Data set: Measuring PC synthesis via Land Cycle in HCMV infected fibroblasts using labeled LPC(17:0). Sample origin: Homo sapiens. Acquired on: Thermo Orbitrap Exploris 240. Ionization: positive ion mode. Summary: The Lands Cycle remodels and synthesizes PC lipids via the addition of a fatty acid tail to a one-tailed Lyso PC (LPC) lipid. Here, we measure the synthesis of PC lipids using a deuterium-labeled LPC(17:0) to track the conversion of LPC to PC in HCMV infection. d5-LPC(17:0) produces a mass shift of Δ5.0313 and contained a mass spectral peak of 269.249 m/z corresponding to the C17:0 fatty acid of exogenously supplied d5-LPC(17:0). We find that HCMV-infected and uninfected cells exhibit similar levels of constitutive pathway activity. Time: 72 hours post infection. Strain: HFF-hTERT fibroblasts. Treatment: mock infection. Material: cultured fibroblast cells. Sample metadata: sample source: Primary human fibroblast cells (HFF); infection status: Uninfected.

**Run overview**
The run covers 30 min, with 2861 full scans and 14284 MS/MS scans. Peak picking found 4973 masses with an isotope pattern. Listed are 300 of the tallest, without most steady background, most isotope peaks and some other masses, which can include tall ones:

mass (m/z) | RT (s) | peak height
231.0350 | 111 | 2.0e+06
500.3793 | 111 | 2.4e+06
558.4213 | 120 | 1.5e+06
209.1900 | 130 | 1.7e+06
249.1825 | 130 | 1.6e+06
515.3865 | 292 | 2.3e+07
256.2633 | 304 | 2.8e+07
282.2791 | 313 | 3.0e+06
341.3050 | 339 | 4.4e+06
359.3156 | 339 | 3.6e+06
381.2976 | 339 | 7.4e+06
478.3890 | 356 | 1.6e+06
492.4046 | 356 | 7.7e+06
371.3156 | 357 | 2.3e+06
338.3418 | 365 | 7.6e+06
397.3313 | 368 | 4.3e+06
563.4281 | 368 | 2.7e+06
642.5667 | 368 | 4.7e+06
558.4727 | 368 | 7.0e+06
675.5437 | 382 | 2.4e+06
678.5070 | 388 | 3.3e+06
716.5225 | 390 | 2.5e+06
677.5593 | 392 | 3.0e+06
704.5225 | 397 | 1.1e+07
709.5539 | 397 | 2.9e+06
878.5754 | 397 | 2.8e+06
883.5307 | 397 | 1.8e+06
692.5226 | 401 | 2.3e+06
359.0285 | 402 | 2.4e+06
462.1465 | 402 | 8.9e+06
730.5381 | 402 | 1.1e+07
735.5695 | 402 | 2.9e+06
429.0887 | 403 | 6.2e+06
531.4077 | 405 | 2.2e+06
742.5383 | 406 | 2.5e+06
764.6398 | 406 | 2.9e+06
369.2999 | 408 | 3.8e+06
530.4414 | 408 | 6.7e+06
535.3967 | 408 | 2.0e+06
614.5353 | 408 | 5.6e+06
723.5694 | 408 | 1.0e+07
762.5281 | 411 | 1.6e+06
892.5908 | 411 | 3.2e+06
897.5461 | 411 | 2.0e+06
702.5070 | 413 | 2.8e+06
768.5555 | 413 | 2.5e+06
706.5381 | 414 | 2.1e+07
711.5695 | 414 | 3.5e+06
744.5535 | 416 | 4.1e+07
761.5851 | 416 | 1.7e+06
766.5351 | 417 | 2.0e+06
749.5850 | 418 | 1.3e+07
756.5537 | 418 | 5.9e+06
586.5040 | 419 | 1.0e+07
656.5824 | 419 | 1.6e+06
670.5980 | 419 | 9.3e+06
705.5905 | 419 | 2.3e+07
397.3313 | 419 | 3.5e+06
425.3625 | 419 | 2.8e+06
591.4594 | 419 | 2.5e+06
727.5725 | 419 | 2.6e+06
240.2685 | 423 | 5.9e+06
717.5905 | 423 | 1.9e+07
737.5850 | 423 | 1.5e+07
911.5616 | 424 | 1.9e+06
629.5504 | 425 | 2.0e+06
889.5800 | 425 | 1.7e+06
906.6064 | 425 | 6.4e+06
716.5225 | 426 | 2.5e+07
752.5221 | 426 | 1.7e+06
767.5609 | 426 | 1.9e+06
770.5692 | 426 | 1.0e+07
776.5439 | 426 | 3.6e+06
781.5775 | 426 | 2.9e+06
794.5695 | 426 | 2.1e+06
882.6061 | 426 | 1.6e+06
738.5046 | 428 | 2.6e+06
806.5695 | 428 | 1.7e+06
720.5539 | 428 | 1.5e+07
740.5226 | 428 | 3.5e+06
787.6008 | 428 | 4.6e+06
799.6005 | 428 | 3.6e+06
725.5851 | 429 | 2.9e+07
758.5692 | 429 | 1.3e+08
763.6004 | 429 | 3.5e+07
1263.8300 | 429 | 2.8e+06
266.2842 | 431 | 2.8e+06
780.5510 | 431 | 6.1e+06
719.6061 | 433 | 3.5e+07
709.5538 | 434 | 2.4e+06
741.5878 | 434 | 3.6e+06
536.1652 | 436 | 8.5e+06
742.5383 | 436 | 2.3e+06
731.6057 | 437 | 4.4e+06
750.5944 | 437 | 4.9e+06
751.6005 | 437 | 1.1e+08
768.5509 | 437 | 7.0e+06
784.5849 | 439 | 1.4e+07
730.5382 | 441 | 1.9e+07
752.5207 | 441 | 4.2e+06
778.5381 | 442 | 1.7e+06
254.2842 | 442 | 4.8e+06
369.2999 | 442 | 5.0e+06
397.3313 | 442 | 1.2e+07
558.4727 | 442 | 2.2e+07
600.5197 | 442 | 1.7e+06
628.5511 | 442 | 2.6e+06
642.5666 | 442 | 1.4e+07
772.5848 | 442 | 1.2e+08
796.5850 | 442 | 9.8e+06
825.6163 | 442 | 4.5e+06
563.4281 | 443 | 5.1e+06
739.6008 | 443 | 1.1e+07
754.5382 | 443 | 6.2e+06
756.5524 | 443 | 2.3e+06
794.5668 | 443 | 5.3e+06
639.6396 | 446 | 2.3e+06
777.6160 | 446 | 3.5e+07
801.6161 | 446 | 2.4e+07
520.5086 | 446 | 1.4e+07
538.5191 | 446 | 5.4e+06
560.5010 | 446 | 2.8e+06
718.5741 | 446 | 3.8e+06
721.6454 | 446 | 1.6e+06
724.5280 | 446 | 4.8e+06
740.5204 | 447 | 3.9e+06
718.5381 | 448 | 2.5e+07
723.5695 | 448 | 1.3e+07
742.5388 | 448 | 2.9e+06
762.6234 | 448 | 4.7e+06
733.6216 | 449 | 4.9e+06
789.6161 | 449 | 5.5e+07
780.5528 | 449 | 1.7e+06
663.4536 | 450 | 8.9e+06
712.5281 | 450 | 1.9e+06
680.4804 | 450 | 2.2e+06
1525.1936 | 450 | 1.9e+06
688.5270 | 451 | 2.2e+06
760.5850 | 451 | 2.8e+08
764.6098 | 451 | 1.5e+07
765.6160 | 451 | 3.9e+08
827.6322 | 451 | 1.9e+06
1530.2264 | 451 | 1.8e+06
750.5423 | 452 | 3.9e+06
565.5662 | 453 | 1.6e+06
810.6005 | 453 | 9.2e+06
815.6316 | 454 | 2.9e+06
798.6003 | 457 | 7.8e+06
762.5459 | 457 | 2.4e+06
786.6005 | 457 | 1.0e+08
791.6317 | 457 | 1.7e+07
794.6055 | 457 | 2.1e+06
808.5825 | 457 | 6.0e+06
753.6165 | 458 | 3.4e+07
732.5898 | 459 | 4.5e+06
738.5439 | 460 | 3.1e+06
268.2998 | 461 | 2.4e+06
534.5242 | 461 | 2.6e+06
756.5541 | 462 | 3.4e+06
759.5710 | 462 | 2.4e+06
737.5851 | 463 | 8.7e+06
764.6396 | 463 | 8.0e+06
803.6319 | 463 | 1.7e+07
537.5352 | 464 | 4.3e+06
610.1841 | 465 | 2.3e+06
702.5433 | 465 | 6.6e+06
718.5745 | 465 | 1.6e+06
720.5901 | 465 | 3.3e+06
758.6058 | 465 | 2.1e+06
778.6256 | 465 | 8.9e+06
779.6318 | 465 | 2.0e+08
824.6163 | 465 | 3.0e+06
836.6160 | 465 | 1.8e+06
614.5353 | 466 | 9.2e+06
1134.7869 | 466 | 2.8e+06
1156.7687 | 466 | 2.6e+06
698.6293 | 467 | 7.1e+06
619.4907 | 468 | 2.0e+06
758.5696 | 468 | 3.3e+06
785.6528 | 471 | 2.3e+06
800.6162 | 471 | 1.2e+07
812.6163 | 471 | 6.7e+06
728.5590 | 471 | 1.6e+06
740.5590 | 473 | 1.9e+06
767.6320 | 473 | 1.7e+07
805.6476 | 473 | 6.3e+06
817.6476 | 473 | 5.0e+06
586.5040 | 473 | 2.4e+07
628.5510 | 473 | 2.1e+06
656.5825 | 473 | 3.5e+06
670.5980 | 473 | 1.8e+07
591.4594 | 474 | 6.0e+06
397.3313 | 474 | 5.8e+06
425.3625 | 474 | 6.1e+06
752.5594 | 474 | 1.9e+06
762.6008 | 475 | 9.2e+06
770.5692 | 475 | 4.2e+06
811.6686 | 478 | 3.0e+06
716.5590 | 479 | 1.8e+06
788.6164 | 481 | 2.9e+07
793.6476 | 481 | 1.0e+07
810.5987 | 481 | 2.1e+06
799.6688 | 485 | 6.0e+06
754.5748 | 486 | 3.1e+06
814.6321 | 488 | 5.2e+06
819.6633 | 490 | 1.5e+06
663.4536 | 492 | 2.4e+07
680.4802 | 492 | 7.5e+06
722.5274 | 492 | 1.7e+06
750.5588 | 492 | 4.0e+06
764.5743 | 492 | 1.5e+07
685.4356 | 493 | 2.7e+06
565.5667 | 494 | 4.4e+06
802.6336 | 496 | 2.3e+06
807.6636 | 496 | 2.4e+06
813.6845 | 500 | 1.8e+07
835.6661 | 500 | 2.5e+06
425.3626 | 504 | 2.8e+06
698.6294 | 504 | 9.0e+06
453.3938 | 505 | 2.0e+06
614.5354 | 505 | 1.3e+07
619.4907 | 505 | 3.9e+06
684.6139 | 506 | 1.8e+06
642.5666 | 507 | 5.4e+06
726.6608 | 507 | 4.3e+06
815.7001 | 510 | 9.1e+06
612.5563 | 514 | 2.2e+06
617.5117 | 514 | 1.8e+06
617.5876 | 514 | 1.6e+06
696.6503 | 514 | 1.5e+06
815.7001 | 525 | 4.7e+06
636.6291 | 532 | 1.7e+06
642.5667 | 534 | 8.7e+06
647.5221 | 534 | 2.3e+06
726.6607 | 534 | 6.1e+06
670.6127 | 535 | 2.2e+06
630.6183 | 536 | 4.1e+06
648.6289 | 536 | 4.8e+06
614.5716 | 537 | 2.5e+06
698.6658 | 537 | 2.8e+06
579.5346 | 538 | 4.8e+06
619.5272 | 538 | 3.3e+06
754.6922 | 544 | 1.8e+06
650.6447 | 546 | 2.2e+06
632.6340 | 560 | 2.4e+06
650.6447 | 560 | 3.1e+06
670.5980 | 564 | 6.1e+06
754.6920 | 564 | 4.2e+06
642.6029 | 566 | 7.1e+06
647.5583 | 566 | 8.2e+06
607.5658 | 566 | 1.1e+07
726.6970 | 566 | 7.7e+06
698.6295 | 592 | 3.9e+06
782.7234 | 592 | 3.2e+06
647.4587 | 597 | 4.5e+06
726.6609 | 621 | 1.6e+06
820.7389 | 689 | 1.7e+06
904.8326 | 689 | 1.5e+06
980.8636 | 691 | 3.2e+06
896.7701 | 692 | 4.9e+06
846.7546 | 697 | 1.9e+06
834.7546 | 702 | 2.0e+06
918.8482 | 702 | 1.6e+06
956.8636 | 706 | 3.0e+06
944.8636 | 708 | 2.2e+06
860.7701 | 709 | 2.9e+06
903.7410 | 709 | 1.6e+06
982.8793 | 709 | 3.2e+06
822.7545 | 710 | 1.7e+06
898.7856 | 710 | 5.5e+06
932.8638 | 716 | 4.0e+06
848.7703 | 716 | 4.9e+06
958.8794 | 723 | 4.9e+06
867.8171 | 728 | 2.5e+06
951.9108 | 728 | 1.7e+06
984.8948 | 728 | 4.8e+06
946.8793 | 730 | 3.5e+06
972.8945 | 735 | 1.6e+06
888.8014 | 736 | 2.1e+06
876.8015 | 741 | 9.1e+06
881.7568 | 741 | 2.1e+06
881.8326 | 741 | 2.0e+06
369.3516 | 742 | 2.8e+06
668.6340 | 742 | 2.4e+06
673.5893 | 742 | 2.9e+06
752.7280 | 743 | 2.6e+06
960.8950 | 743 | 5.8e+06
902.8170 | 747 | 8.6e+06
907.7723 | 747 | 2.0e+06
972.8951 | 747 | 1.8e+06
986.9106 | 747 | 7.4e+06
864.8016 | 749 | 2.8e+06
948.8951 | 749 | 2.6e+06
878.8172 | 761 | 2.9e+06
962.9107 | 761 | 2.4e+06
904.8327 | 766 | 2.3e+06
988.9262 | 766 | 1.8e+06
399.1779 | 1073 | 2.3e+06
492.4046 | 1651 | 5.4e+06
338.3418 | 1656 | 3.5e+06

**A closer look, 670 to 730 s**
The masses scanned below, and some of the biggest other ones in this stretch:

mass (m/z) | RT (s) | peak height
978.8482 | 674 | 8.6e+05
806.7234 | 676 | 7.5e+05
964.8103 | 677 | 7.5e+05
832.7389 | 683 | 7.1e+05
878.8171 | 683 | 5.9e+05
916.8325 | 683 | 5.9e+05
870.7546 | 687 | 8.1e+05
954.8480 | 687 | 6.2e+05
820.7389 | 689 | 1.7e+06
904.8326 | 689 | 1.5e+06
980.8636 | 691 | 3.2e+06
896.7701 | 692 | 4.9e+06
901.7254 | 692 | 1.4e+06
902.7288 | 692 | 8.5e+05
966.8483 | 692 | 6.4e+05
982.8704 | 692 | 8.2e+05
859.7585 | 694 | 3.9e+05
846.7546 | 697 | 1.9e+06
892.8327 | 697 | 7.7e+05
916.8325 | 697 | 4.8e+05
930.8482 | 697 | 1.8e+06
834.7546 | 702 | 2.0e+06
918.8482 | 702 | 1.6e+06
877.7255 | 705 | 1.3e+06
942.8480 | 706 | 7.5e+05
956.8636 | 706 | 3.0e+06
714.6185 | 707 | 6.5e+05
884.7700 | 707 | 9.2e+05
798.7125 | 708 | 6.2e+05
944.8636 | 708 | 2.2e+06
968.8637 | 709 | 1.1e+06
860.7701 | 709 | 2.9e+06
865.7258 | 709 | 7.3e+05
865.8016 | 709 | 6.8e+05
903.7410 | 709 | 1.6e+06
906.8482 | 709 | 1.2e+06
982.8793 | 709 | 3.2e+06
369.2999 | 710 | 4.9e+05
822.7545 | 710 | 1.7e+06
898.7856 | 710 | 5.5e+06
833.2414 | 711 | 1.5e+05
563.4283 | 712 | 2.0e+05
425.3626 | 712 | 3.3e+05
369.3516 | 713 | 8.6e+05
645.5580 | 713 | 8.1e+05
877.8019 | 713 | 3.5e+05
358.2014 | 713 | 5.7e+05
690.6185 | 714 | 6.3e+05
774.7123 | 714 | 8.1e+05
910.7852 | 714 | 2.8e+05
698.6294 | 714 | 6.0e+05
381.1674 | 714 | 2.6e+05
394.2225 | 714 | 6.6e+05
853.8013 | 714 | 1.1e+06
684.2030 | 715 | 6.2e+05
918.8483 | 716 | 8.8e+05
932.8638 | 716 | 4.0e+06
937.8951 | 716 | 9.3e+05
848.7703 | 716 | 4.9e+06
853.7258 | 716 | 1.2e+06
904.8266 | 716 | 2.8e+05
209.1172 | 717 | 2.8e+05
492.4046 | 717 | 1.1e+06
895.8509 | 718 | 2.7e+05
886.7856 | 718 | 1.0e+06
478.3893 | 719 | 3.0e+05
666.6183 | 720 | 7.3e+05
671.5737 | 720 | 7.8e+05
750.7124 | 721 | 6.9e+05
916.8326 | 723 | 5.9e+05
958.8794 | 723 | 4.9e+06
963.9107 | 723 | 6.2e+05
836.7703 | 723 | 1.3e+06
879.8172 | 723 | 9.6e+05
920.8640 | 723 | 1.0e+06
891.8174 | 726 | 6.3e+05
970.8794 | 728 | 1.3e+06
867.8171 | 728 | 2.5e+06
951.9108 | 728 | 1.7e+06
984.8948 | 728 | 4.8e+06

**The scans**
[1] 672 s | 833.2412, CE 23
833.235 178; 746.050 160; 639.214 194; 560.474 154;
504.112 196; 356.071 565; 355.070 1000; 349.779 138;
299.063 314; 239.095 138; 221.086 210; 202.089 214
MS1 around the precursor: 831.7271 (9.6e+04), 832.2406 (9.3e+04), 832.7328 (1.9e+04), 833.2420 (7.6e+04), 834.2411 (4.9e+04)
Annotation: Reads as siloxane background ion.

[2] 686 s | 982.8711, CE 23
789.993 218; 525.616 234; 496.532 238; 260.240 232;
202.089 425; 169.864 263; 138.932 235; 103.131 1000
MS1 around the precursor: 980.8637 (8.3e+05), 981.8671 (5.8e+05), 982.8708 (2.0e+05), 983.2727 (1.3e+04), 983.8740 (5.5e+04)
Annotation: Tentative composition C63H114NO6+. The selected precursor is its M+2 isotope peak.

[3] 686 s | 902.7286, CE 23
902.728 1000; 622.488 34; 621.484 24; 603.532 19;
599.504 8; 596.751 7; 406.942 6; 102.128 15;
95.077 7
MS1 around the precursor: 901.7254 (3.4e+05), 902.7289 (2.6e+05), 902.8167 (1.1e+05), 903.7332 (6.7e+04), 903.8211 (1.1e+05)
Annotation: The ion is C57H98NaO6+. The selected precursor is its M+1 isotope peak.

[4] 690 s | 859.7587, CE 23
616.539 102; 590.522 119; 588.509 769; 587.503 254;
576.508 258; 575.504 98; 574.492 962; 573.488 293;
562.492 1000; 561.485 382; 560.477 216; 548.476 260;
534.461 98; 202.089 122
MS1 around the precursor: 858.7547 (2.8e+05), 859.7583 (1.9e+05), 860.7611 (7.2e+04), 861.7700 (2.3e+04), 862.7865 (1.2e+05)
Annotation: The ion is C54H100NO6+. The selected precursor is its M+1 isotope peak.

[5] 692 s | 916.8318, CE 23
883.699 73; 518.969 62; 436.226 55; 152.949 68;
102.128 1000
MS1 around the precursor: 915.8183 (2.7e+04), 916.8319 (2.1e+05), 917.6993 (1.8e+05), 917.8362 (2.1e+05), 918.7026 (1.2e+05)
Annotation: The ion is C58H110NO6+.

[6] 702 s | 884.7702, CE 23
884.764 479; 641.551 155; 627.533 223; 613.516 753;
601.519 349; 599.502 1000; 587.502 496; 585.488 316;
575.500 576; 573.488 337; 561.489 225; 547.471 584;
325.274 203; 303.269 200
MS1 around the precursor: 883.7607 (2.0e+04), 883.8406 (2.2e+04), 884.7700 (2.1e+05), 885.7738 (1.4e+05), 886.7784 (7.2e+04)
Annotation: [M+NH4]+ of TG 53:5, C56H98O6 (rule-based lipid annotation).
Peaks: 884.764 C56H102NO6+ precursor; 641.551 C42H73O4+; 627.533 C41H71O4+; 601.519 C39H69O4+; 599.502 C39H67O4+; 587.502 C38H67O4+; 585.488 C38H65O4+; 573.488 C37H65O4+; 561.489 C36H65O4+; 547.471 C35H63O4+; 325.274 C20H37O3+; 303.269 C21H35O+

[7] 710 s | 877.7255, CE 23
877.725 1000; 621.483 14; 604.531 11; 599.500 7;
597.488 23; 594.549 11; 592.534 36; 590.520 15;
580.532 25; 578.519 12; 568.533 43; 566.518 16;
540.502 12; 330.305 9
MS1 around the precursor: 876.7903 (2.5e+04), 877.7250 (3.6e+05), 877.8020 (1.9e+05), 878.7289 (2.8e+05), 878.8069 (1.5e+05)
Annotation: Tentative composition C55H98NaO6+. A better scan would help confirm this.

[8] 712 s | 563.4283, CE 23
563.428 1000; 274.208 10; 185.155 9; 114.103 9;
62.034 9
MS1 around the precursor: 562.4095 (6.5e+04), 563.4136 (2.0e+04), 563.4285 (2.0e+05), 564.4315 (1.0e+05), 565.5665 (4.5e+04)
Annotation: Tentative composition C32H60NaO6+. Another ion of the same compound would help confirm this.

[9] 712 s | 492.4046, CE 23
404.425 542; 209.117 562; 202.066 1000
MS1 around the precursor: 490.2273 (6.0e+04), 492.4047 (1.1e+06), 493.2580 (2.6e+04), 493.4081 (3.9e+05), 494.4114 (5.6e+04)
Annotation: Tentative composition C30H54NO4+.
Peaks: 404.425 C28H54N+ loss of C2O4; 209.117 C12H17O3+

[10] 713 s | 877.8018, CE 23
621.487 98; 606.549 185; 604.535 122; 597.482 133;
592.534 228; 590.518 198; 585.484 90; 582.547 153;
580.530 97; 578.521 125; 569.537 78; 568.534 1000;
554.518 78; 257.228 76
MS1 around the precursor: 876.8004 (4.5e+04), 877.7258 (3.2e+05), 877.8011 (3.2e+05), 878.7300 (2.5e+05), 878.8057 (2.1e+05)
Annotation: Tentative composition C55H106NO6+. The selected precursor is its M+1 isotope peak.

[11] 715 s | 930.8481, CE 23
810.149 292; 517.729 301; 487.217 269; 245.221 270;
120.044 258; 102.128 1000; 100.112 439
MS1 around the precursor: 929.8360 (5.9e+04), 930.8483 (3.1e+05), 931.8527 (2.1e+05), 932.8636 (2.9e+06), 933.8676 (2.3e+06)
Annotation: Tentative composition C59H112NO6+.

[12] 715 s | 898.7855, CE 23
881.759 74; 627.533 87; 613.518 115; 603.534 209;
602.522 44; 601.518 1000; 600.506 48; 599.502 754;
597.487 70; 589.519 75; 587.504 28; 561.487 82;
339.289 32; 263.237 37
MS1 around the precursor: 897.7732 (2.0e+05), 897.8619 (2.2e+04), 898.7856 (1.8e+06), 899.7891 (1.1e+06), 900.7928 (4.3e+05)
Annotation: Lipid: TG 54:5 (C57H100O6, [M+NH4]+).
Peaks: 881.759 C57H101O6+ loss of NH3; 627.533 C41H71O4+; 613.518 C40H69O4+; 603.534 C39H71O4+; 601.518 C39H69O4+; 599.502 C39H67O4+; 597.487 C39H65O4+; 589.519 C38H69O4+; 561.487 C36H65O4+

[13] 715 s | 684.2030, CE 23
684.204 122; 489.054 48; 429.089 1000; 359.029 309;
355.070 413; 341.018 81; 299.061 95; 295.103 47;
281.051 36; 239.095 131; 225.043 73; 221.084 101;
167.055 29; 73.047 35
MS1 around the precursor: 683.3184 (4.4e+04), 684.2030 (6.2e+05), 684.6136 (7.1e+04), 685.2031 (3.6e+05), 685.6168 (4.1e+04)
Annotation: Reads as siloxane background ion.

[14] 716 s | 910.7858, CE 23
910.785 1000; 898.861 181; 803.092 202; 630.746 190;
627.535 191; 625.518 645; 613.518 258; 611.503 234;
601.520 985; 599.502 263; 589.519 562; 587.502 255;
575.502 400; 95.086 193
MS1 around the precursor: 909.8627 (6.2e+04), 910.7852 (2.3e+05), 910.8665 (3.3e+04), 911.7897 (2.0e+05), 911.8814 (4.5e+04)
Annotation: [M+NH4]+ of TG 55:6, C58H100O6 (rule-based lipid annotation).
Peaks: 910.785 C58H104NO6+ precursor; 627.535 C41H71O4+; 625.518 C41H69O4+; 613.518 C40H69O4+; 611.503 C40H67O4+; 601.520 C39H69O4+; 599.502 C39H67O4+; 589.519 C38H69O4+; 587.502 C38H67O4+; 575.502 C37H67O4+; 95.086 C7H11+

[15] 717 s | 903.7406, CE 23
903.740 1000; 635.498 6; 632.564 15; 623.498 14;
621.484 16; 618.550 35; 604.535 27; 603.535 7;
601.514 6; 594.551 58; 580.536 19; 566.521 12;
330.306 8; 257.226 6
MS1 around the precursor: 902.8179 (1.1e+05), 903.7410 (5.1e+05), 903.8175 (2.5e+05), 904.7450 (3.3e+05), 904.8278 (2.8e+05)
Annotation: Comes out with scan 12, and the two masses fit one molecule, C57H100O6, as [M+NH4]+ there and [M+Na]+ here. That would make the ion C57H100NaO6+.

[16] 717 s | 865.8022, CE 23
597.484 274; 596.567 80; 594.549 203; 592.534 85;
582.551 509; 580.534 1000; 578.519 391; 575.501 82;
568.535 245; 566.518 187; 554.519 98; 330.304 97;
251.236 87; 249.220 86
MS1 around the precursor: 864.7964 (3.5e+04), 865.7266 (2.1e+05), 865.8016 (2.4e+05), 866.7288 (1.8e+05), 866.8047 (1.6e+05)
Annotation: Tentative composition C54H106NO6+. The selected precursor is its M+1 isotope peak.

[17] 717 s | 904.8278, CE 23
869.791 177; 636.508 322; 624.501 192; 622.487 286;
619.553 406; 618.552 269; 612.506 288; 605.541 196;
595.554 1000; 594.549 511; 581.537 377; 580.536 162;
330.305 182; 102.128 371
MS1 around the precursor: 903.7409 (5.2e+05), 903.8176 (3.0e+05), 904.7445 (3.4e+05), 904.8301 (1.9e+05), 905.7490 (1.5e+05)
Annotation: Unassigned. The spectrum may be mixed.

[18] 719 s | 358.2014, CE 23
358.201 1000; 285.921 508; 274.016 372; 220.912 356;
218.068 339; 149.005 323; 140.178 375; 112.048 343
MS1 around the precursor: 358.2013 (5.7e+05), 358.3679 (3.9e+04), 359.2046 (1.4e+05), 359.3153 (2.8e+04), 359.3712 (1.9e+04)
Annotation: Tentative composition C21H28NO4+. A better scan would help confirm this.

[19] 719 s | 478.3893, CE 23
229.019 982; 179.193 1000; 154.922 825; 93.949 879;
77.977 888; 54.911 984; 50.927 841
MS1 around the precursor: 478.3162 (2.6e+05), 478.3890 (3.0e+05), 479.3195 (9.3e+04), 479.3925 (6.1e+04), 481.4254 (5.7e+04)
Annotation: Tentative composition C29H52NO4+. A better scan would help confirm this. Some main peaks are unassigned, so the spectrum may be mixed.

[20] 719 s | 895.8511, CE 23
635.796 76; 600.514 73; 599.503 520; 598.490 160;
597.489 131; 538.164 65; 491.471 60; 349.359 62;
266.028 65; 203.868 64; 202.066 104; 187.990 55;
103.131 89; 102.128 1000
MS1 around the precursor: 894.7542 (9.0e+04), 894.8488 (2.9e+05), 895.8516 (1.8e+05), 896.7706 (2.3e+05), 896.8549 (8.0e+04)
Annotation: Tentative composition C56H112NO6+. The selected precursor is its M+1 isotope peak.

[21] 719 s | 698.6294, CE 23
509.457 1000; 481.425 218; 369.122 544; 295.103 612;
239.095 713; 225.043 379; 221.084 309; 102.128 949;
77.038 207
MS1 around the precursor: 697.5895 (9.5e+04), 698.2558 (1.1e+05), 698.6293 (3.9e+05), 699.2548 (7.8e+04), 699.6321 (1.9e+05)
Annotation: The ion is C42H84NO6+. A better scan would help confirm this.

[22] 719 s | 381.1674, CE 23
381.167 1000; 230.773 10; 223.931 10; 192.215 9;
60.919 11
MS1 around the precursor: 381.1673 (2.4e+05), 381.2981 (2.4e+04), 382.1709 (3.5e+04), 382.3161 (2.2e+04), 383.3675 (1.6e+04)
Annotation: Tentative composition C21H26NaO5+. Another ion of the same compound would help confirm this.

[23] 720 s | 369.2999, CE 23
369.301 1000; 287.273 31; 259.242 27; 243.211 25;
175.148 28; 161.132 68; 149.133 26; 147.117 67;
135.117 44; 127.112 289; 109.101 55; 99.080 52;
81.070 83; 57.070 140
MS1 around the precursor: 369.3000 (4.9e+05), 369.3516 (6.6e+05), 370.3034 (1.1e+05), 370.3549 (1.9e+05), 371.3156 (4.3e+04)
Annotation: Tentative composition C22H41O4+. The spectrum may be mixed.
Structure candidates for C22H40O4 [M+H]+, most likely first: 2-octanoyloxytetradec-2-enoic acid, CCCCCCCCCCCC=C(OC(=O)CCCCCCC)C(=O)O: 0.04; (1-octanoyloxycyclohexyl) octanoate, CCCCCCCC(=O)OC1(OC(=O)CCCCCCC)CCCCC1: 0.04; 12-butanoyloxyoctadec-9-enoic acid, CCCCCCC(CC=CCCCCCCCC(=O)O)OC(=O)CCC: 0.03; other: 0.89
Peaks: 369.301 C22H41O4+ precursor; 287.273 C21H35+; 259.242 C19H31+; 175.148 C13H19+; 161.132 C12H17+; 149.133 C11H17+; 147.117 C11H15+; 135.117 C10H15+; 127.112 C8H15O+; 109.101 C8H13+; 99.080 C6H11O+; 81.070 C6H9+; 57.070 C4H9+

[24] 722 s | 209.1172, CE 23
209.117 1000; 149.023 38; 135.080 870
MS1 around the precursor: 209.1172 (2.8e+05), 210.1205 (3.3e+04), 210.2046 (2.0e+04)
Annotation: Ion C12H17O3+, likely [M+H]+ of C12H16O3; structure open.
Peaks: 209.117 C12H17O3+ precursor; 135.080 C9H11O+ loss of C3H6O2

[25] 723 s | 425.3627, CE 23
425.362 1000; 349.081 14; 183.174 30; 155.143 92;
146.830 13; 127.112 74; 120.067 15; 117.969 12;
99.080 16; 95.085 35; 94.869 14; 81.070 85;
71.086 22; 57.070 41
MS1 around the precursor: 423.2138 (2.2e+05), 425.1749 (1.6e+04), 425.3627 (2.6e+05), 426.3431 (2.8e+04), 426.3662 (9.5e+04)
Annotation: The ion is C26H49O4+. May be an in-source fragment.
Peaks: 425.362 C26H49O4+ precursor; 183.174 C12H23O+; 155.143 C10H19O+; 127.112 C8H15O+; 99.080 C6H11O+; 95.085 C7H11+; 81.070 C6H9+; 71.086 C5H11+; 57.070 C4H9+

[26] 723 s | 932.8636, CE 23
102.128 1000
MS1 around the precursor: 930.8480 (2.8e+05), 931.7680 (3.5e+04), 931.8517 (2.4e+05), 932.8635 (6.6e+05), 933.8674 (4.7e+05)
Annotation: Tentative composition C59H114NO6+.

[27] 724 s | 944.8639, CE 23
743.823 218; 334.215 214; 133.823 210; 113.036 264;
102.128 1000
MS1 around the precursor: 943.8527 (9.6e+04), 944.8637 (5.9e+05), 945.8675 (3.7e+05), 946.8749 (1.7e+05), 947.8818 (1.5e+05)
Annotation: The ion is C60H114NO6+.

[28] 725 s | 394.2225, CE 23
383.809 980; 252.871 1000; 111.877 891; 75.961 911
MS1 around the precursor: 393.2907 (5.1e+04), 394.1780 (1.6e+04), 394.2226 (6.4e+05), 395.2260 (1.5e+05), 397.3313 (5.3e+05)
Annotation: Tentative composition C21H32NO6+. A better scan would help confirm this.

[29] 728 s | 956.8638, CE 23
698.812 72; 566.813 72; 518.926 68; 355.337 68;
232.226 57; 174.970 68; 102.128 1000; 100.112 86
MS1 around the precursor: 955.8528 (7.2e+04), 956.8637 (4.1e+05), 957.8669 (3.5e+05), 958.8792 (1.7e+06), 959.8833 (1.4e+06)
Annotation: Tentative composition C61H114NO6+. Likely class: Glycerolipids.
Peaks: 232.226 C13H30NO2+

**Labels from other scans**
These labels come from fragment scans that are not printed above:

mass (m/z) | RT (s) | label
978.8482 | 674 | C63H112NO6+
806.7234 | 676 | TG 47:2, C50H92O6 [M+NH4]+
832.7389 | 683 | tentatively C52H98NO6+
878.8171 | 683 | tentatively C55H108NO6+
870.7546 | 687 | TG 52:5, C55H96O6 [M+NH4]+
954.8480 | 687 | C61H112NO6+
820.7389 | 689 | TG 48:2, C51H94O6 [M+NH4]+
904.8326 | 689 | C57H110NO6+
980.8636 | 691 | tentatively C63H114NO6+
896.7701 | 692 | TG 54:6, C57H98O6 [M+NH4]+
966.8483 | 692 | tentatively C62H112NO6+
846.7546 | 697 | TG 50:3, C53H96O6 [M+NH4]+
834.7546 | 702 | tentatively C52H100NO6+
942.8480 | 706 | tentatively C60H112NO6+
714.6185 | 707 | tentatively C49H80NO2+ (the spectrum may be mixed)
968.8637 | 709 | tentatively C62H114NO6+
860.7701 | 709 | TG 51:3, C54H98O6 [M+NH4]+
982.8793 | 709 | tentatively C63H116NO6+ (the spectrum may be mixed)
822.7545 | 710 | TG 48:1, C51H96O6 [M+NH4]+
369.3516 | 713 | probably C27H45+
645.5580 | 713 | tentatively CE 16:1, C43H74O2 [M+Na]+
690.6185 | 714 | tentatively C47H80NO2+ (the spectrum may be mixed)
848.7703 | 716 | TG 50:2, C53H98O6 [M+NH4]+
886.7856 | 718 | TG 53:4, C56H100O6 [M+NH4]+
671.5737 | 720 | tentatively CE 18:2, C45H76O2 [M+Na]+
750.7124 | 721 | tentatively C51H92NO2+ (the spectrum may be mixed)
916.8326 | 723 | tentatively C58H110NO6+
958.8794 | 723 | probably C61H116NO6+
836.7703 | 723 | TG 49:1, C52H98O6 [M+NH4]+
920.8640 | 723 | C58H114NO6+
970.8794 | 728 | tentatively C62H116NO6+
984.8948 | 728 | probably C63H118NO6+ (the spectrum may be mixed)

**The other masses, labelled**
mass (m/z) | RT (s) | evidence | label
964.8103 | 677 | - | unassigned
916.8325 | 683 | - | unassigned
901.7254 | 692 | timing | probably [M+Na]+ of the molecule that gives 896.7701 (TG 54:6)
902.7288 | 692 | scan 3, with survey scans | probably an isotope peak of 901.7254
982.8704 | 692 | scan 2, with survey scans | probably an isotope peak of 980.8636
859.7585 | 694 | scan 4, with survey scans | probably an isotope peak of 858.7545
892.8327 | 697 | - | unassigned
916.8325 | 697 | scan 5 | C58H110NO6+
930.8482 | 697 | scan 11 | tentatively C59H112NO6+
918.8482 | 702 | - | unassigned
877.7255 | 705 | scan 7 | tentatively C55H98NaO6+
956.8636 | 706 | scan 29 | tentatively C61H114NO6+
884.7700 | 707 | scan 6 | TG 53:5, C56H98O6 [M+NH4]+
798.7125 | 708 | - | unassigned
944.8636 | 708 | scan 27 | C60H114NO6+
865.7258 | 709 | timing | probably [M+Na]+ of the molecule that gives 860.7701 (TG 51:3)
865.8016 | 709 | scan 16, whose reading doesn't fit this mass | unassigned
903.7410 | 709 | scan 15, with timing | probably [M+Na]+ of the molecule that gives 898.7856 (TG 54:5)
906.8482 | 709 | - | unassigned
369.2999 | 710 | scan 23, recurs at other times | tentatively C22H41O4+ (the spectrum may be mixed) (perhaps background, or a peak's tail)
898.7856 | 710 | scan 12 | TG 54:5, C57H100O6 [M+NH4]+
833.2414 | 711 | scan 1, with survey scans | probably an isotope peak of 832.7413
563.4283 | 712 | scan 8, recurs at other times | tentatively C32H60NaO6+ (perhaps background, or a peak's tail)
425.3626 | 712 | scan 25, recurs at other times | C26H49O4+ (perhaps background, or a peak's tail)
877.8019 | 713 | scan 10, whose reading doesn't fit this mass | unassigned
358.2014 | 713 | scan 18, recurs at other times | tentatively C21H28NO4+ (perhaps background, or a peak's tail)
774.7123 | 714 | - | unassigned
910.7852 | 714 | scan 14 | TG 55:6, C58H100O6 [M+NH4]+
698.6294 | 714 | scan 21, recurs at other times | probably C42H84NO6+ (perhaps background, or a peak's tail)
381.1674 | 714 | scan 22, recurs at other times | tentatively C21H26NaO5+ (perhaps background, or a peak's tail)
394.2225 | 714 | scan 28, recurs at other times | tentatively C21H32NO6+ (perhaps background, or a peak's tail)
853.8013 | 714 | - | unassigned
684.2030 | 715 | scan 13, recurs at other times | probably a siloxane background ion (perhaps background, or a peak's tail)
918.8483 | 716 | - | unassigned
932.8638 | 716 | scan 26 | tentatively C59H114NO6+
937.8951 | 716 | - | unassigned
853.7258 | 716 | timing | probably [M+Na]+ of the molecule that gives 848.7703 (TG 50:2)
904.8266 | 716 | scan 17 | unassigned
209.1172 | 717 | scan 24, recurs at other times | probably C12H16O3 [M+H]+ (perhaps background, or a peak's tail)
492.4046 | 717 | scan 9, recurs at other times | tentatively C30H54NO4+ (perhaps background, or a peak's tail)
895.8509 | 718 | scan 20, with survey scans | probably an isotope peak of 894.8492
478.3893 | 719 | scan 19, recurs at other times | tentatively C29H52NO4+ (the spectrum may be mixed) (perhaps background, or a peak's tail)
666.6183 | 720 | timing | probably [M+NH4]+ of the molecule that gives 671.5737 (tentatively CE 18:2)
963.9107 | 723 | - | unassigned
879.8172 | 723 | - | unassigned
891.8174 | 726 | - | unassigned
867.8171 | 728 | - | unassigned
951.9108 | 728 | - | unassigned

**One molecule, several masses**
- At 692 s, 2 masses probably come from one molecule, TG 54:6 (C57H98O6): 896.7701 [M+NH4]+ and 901.7254 [M+Na]+.
- At 709 s, 2 masses probably come from one molecule, TG 51:3 (C54H98O6): 860.7701 [M+NH4]+ and 865.7258 [M+Na]+.
- At 710 s, 2 masses probably come from one molecule, TG 54:5 (C57H100O6): 898.7856 [M+NH4]+ and 903.7410 [M+Na]+.
- At 716 s, 2 masses probably come from one molecule, TG 50:2 (C53H98O6): 848.7703 [M+NH4]+ and 853.7258 [M+Na]+.
- At 720 s, 2 masses probably come from one molecule, tentatively CE 18:2 (C45H76O2): 671.5737 [M+Na]+ and 666.6183 [M+NH4]+.